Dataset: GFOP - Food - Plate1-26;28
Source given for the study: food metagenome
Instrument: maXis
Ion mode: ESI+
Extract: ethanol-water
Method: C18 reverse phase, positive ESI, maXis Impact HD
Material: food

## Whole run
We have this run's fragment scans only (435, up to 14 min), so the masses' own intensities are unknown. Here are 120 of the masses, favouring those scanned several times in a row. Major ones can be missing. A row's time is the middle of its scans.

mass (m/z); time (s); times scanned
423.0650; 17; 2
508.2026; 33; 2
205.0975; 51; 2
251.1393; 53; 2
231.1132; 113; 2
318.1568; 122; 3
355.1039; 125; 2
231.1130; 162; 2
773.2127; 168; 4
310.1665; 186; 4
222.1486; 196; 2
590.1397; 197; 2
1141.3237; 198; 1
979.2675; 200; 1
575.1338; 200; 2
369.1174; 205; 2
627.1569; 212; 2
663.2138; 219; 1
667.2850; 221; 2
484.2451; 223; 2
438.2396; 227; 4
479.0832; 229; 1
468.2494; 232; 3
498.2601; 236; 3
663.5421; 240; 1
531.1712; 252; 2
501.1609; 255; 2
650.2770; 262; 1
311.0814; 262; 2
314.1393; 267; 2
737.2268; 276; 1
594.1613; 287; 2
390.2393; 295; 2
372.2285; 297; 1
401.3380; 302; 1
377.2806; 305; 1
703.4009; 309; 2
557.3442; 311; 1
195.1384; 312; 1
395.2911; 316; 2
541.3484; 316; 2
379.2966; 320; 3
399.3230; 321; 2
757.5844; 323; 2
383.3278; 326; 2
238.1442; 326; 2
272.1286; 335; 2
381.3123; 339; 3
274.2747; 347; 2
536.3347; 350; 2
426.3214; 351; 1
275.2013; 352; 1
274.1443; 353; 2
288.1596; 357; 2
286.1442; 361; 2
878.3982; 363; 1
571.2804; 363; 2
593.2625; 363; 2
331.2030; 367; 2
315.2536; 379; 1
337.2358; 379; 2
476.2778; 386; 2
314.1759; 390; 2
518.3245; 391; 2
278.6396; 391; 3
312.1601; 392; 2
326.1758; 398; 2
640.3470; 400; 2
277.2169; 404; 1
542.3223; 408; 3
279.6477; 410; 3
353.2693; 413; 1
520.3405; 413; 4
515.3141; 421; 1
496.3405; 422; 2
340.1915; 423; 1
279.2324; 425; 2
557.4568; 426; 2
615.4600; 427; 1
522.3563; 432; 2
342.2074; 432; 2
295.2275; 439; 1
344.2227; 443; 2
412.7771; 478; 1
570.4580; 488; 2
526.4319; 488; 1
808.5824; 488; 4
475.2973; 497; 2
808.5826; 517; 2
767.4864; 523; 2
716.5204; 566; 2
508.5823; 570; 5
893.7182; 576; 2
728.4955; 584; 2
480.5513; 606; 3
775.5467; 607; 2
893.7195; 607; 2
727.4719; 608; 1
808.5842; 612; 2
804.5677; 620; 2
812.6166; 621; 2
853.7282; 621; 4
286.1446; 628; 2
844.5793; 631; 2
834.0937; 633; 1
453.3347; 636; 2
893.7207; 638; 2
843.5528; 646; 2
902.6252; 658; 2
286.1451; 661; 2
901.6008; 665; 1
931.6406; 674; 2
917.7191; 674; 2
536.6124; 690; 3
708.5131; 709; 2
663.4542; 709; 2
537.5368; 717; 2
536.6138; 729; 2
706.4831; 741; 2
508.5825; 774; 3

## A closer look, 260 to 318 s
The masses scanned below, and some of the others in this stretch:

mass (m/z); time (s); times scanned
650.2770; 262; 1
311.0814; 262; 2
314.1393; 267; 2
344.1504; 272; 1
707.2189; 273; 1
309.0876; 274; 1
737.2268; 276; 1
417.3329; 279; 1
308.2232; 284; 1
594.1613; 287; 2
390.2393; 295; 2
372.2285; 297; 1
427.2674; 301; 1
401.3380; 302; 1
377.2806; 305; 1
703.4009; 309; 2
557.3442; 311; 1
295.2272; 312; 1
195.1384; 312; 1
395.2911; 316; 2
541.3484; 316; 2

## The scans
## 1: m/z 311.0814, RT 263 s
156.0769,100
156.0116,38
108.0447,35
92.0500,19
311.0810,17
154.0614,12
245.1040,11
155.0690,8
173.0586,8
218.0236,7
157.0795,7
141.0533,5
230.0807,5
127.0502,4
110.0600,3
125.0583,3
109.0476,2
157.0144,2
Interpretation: [M+H]+ of C12H14N4O4S, probably Sulfadimethoxine, COc1cc(NS(=O)(=O)c2ccc(N)cc2)nc(OC)n1. Confidence 0.79.
Peak formulas, by exact mass: m/z 311.0810 C12H15N4O4S+ precursor; m/z 245.1040 C12H13N4O2+ (loss of H2O2S); m/z 218.0236 C6H8N3O4S+ from *S(=O)(=O)Nc1cc(OC)nc(OC)n1; m/z 156.0769 C6H10N3O2+ from *Nc1cc(OC)nc(OC)n1; m/z 156.0116 C6H6NO2S+ from *S(=O)(=O)c1ccc(N)cc1; m/z 154.0614 C6H8N3O2+ from *Nc1cc(OC)nc(OC)n1; m/z 108.0447 C6H6NO+; m/z 92.0500 C6H6N+ from *c1ccc(N)cc1
Possible structures for C12H14N4O4S [M+H]+ (probability): Sulfadimethoxine, COc1cc(NS(=O)(=O)c2ccc(N)cc2)nc(OC)n1, p=79%; sulphamoprine, COc1cc(OC)nc(NS(=O)(=O)c2ccc(N)cc2)n1, p=9%; Sulfadoxine, COc1ncnc(NS(=O)(=O)c2ccc(N)cc2)c1OC, p=5%; not listed, p=7%

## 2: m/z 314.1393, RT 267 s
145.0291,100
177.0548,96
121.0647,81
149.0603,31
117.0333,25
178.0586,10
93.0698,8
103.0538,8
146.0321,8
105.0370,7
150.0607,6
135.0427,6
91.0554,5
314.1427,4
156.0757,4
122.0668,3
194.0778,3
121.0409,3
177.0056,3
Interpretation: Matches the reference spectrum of feruloyltyramine. Formula C18H19NO4, ion [M+H]+, structure C(=CC(=O)NCCc1ccc(O)cc1)c1ccc(O)c(OC)c1.
Peak formulas, by exact mass: m/z 314.1427 C18H20NO4+ precursor; m/z 177.0548 C10H9O3+ feruloyl acylium; m/z 149.0603 C9H9O2+ from *C=Cc1ccc(O)c(OC)c1; m/z 145.0291 C9H5O2+ (loss of C9H15NO2); m/z 121.0647 C8H9O+ from *CCc1ccc(O)cc1; m/z 117.0333 C8H5O+ (loss of C10H15NO3); m/z 103.0538 C8H7+; m/z 93.0698 C7H9+; m/z 91.0554 C7H7+ benzyl/tropylium

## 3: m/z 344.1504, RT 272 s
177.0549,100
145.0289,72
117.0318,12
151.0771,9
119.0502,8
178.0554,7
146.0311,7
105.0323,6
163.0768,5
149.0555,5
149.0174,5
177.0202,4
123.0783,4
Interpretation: Tentative composition C19H22NO5+. This scan alone may not settle the call. Confidence 0.77.
Peak formulas, by exact mass: m/z 177.0549 C10H9O3+ (loss of C9H13NO2); m/z 145.0289 C9H5O2+ (loss of C10H17NO3); m/z 119.0502 C8H7O+

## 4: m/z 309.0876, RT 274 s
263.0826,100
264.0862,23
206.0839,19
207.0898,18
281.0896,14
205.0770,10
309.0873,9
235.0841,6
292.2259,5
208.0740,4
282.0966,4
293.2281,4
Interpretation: [M+H]+ of C17H12N2O4, probably Flazin, O=C(O)c1cc2c([nH]c3ccccc32)c(-c2ccc(CO)o2)n1. Confidence 0.80.
Peak formulas, by exact mass: m/z 309.0873 C17H13N2O4+ precursor; m/z 263.0826 C16H11N2O2+ (loss of CH2O2); m/z 206.0839 C14H10N2+•; m/z 205.0770 C14H9N2+ (loss of C3H4O4)
Possible structures for C17H12N2O4 [M+H]+ (probability): Flazin, O=C(O)c1cc2c([nH]c3ccccc32)c(-c2ccc(CO)o2)n1, p=80%; not listed, p=20%

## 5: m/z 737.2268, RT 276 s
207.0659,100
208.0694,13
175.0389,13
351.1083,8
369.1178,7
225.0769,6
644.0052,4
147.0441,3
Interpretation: C34H41O18+; most likely C34H42O19 as [M+H-H2O]+. No structure assigned. Confidence 0.95.
Peak formulas, by exact mass: m/z 369.1178 C17H21O9+; m/z 351.1083 C17H19O8+; m/z 225.0769 C11H13O5+; m/z 207.0659 C11H11O4+; m/z 175.0389 C10H7O3+
Possible structures for C34H42O19 [M+H-H2O]+ (probability): 1,2-Disinapoylgentiobiose, COc1cc(C=CC(=O)OC2OC(COC3OC(CO)C(O)C(O)C3O)C(O)C(O)C2OC(=O)C=Cc2cc(OC)c(O)c(OC)c2)cc(OC)c1O, p=6%; 3',6-Disinapoylsucrose, COc1cc(C=CC(=O)OCC2OC(OC3(CO)OC(CO)C(O)C3OC(=O)C=Cc3cc(OC)c(O)c(OC)c3)C(O)C(O)C2O)cc(OC)c1O, p=6%; COc1cc(C=CC(=O)OCC2OC(CO)(OC3OC(CO)C(O)C(OC(=O)C=Cc4cc(OC)c(O)c(OC)c4)C3O)C(O)C2O)cc(OC)c1O, p=3%; not listed, p=85%

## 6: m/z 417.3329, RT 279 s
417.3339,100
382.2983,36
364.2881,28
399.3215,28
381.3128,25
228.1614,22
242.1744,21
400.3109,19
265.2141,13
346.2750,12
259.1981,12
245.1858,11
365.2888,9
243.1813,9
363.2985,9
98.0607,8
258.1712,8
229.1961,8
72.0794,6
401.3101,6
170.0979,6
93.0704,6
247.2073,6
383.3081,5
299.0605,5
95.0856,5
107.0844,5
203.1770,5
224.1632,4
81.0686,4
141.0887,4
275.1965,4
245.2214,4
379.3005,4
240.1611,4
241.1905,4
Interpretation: Tentative composition C22H45N2O5+.

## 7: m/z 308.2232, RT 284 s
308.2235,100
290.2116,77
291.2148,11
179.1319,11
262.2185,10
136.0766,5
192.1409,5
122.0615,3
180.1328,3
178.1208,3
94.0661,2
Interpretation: C18H30NO3+; most likely C18H29NO3 as [M+H]+. No structure assigned. This scan alone may not settle the call. Confidence 0.91.
Peak formulas, by exact mass: m/z 308.2235 C18H30NO3+ precursor; m/z 290.2116 C18H28NO2+ (loss of H2O); m/z 136.0766 C8H10NO+ (loss of C10H20O2)

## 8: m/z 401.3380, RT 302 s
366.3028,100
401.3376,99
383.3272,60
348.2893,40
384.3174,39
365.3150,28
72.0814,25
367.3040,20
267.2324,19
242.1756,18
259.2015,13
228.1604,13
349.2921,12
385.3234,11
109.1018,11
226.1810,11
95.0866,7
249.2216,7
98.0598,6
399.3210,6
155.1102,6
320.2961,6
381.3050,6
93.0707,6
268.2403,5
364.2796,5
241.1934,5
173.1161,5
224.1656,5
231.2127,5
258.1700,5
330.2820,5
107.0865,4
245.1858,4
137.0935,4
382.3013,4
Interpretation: C22H45N2O4+; most likely C22H44N2O4 as [M+H]+. No structure assigned.

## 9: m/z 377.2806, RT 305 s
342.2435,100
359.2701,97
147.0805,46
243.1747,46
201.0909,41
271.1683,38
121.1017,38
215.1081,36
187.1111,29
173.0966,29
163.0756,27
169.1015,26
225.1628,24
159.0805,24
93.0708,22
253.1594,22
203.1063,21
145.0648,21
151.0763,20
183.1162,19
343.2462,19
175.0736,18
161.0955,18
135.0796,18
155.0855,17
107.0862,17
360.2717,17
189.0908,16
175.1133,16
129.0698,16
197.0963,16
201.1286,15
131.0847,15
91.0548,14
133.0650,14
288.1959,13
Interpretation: C22H37N2O3+; most likely C22H36N2O3 as [M+H]+. No structure assigned. Confidence 0.71.
Peak formulas, by exact mass: m/z 359.2701 C22H35N2O2+ (loss of H2O); m/z 342.2435 C22H32NO2+ (loss of H2O + NH3); m/z 288.1959 C18H26NO2+ (loss of C4H11NO); m/z 243.1747 C17H23O+ (loss of C5H14N2O2); m/z 203.1063 C13H15O2+ (loss of C9H22N2O); m/z 201.1286 C14H17O+ (loss of C8H20N2O2); m/z 201.0909 C13H13O2+; m/z 197.0963 C14H13O+; m/z 189.0908 C12H13O2+ (loss of C10H24N2O); m/z 187.1111 C13H15O+ (loss of C9H22N2O2); m/z 183.1162 C14H15+; m/z 173.0966 C12H13O+; m/z 169.1015 C13H13+; m/z 163.0756 C10H11O2+; m/z 161.0955 C11H13O+; m/z 159.0805 C11H11O+; m/z 155.0855 C12H11+; m/z 151.0763 C9H11O2+; m/z 147.0805 C10H11O+; m/z 145.0648 C10H9O+; m/z 133.0650 C9H9O+; m/z 129.0698 C10H9+; m/z 121.1017 C9H13+; m/z 107.0862 C8H11+; m/z 93.0708 C7H9+; m/z 91.0548 C7H7+

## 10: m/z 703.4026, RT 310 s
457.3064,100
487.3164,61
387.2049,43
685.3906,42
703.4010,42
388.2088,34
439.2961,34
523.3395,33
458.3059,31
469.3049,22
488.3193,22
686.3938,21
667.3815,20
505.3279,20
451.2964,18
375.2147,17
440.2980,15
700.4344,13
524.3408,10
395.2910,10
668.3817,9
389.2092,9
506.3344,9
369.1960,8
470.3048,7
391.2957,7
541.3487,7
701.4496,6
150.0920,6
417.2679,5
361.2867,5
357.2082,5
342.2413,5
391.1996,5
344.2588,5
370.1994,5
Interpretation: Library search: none. No confident formula. Losses from the precursor: H2O to 685.3906, 2 H2O to 667.3815, C6H12O6 to 523.3395. Small ions: 150.0920 C9H12NO+.

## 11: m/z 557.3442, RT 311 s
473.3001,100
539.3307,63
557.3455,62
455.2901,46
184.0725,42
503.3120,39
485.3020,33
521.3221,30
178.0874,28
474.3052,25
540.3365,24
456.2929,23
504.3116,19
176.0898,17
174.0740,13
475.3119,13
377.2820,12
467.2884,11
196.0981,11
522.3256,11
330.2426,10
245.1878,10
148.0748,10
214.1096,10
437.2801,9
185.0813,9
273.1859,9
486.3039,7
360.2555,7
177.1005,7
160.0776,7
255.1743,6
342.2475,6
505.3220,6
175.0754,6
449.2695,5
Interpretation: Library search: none. No confident formula. Losses from the precursor: 2 H2O to 521.3221, 3 H2O to 503.3120, C6H12O6 to 377.2820.

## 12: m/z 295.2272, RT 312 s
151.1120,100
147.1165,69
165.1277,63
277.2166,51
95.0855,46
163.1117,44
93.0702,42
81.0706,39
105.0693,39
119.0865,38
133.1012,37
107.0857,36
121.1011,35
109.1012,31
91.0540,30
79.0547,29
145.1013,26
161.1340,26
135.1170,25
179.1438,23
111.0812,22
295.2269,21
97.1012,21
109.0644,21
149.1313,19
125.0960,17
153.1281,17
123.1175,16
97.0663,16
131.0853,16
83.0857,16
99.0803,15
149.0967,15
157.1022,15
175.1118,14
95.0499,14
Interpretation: C18H31O3+; most likely C18H30O3 as [M+H]+. No structure assigned. Confidence 0.91.
Peak formulas, by exact mass: m/z 295.2269 C18H31O3+ precursor; m/z 277.2166 C18H29O2+ (loss of H2O); m/z 179.1438 C12H19O+ (loss of C6H12O2); m/z 165.1277 C11H17O+ (loss of C7H14O2); m/z 163.1117 C11H15O+ (loss of C7H16O2); m/z 157.1022 C12H13+; m/z 153.1281 C10H17O+ (loss of C8H14O2); m/z 151.1120 C10H15O+ (loss of C8H16O2); m/z 149.0967 C10H13O+ (loss of C8H18O2); m/z 147.1165 C11H15+ (loss of C7H16O3); m/z 145.1013 C11H13+; m/z 135.1170 C10H15+ (loss of C8H16O3); m/z 133.1012 C10H13+ (loss of C8H18O3); m/z 131.0853 C10H11+; m/z 125.0960 C8H13O+ (loss of C10H18O2); m/z 123.1175 C9H15+ (loss of C9H16O3); m/z 121.1011 C9H13+ (loss of C9H18O3); m/z 119.0865 C9H11+ (loss of C9H20O3); m/z 111.0812 C7H11O+ (loss of C11H20O2); m/z 109.1012 C8H13+ (loss of C10H18O3); m/z 109.0644 C7H9O+ (loss of C11H22O2); m/z 107.0857 C8H11+ (loss of C10H20O3); m/z 105.0693 C8H9+ (loss of C10H22O3); m/z 99.0803 C6H11O+ (loss of C12H20O2); m/z 97.1012 C7H13+ (loss of C11H18O3); m/z 95.0855 C7H11+; m/z 95.0499 C6H7O+; m/z 93.0702 C7H9+; m/z 91.0540 C7H7+; m/z 83.0857 C6H11+; m/z 81.0706 C6H9+; m/z 79.0547 C6H7+

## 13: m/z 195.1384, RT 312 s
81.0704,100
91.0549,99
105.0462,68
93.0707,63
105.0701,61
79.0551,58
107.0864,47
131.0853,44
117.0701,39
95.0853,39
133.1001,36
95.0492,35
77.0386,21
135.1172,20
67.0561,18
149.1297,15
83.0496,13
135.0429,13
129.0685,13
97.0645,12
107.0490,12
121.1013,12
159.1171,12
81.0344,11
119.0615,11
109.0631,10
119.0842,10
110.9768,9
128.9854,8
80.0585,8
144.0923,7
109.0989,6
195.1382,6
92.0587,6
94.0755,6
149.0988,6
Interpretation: The ion is C12H19O2+. Confidence 1.00.
Peak formulas, by exact mass: m/z 195.1382 C12H19O2+ precursor; m/z 159.1171 C12H15+ (loss of 2 H2O); m/z 135.1172 C10H15+ (loss of C2H4O2); m/z 131.0853 C10H11+; m/z 121.1013 C9H13+ (loss of C3H6O2); m/z 117.0701 C9H9+; m/z 107.0864 C8H11+ (loss of C4H8O2); m/z 105.0701 C8H9+ (loss of C4H10O2); m/z 97.0645 C6H9O+ (loss of C6H10O); m/z 95.0853 C7H11+ (loss of C5H8O2); m/z 95.0492 C6H7O+ (loss of C6H12O); m/z 93.0707 C7H9+ (loss of C5H10O2); m/z 91.0549 C7H7+ (loss of C5H12O2); m/z 83.0496 C5H7O+ (loss of C7H12O); m/z 81.0704 C6H9+ (loss of C6H10O2); m/z 81.0344 C5H5O+ (loss of C7H14O); m/z 79.0551 C6H7+ (loss of C6H12O2); m/z 77.0386 C6H5+ (loss of C6H14O2)

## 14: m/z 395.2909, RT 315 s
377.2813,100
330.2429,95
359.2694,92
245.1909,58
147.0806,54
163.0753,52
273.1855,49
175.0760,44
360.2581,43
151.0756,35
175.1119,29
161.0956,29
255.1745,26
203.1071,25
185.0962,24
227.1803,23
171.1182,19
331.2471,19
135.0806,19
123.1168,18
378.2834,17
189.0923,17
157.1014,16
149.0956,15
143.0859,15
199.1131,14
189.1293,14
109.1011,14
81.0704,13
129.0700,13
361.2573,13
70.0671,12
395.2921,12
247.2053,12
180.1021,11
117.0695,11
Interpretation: Tentative composition C22H39N2O4+. This scan alone may not settle the call. Confidence 0.81.
Peak formulas, by exact mass: m/z 395.2921 C22H39N2O4+ precursor; m/z 377.2813 C22H37N2O3+ (loss of H2O); m/z 359.2694 C22H35N2O2+ (loss of 2 H2O); m/z 330.2429 C21H32NO2+; m/z 247.2053 C17H27O+ (loss of C5H12N2O3); m/z 245.1909 C17H25O+ (loss of C5H14N2O3); m/z 203.1071 C13H15O2+; m/z 199.1131 C14H15O+; m/z 189.0923 C12H13O2+; m/z 185.0962 C13H13O+; m/z 180.1021 C10H14NO2+; m/z 175.1119 C12H15O+; m/z 175.0760 C11H11O2+; m/z 163.0753 C10H11O2+; m/z 161.0956 C11H13O+; m/z 157.1014 C12H13+; m/z 151.0756 C9H11O2+; m/z 149.0956 C10H13O+; m/z 147.0806 C10H11O+; m/z 143.0859 C11H11+; m/z 135.0806 C9H11O+; m/z 129.0700 C10H9+; m/z 123.1168 C9H15+; m/z 117.0695 C9H9+; m/z 109.1011 C8H13+; m/z 81.0704 C6H9+

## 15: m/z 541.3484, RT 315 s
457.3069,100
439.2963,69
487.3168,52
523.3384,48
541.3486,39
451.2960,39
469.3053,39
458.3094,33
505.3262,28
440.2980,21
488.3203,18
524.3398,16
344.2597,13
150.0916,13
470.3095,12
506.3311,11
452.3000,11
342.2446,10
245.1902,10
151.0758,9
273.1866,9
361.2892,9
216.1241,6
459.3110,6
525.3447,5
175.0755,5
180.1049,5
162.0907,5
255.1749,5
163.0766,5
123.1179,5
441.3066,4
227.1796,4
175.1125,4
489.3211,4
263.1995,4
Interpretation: C28H49N2O8+; most likely C28H48N2O8 as [M+H]+. No structure assigned. Confidence 0.75.
Peak formulas, by exact mass: m/z 541.3486 C28H49N2O8+ precursor; m/z 523.3384 C28H47N2O7+ (loss of H2O); m/z 505.3262 C28H45N2O6+ (loss of 2 H2O); m/z 487.3168 C28H43N2O5+ (loss of 3 H2O); m/z 469.3053 C28H41N2O4+; m/z 457.3069 C27H41N2O4+; m/z 451.2960 C28H39N2O3+; m/z 439.2963 C27H39N2O3+; m/z 361.2892 C27H37+; m/z 344.2597 C22H34NO2+ (loss of C6H15NO6); m/z 255.1749 C18H23O+; m/z 245.1902 C17H25O+; m/z 216.1241 C10H18NO4+; m/z 175.0755 C11H11O2+; m/z 163.0766 C10H11O2+; m/z 162.0907 C10H12NO+; m/z 151.0758 C9H11O2+; m/z 150.0916 C9H12NO+; m/z 123.1179 C9H15+

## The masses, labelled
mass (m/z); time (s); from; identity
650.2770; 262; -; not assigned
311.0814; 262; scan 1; likely Sulfadimethoxine, C12H14N4O4S [M+H]+, often an added standard
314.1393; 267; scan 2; putatively feruloyltyramine, C18H19NO4 [M+H]+
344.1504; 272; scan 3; tentatively C19H22NO5+
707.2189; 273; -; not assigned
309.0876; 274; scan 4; likely Flazin, C17H12N2O4 [M+H]+
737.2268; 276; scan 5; probably C34H42O19 [M+H-H2O]+
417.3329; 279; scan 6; tentatively C22H45N2O5+
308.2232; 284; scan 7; probably C18H29NO3 [M+H]+
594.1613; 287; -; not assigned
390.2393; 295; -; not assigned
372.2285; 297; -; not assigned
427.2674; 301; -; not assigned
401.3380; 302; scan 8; probably C22H44N2O4 [M+H]+
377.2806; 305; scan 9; probably C22H36N2O3 [M+H]+
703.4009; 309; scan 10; not assigned
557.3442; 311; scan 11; not assigned
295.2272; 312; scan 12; probably C18H30O3 [M+H]+
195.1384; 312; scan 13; C12H19O2+
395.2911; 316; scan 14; tentatively C22H39N2O4+
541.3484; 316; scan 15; probably C28H48N2O8 [M+H]+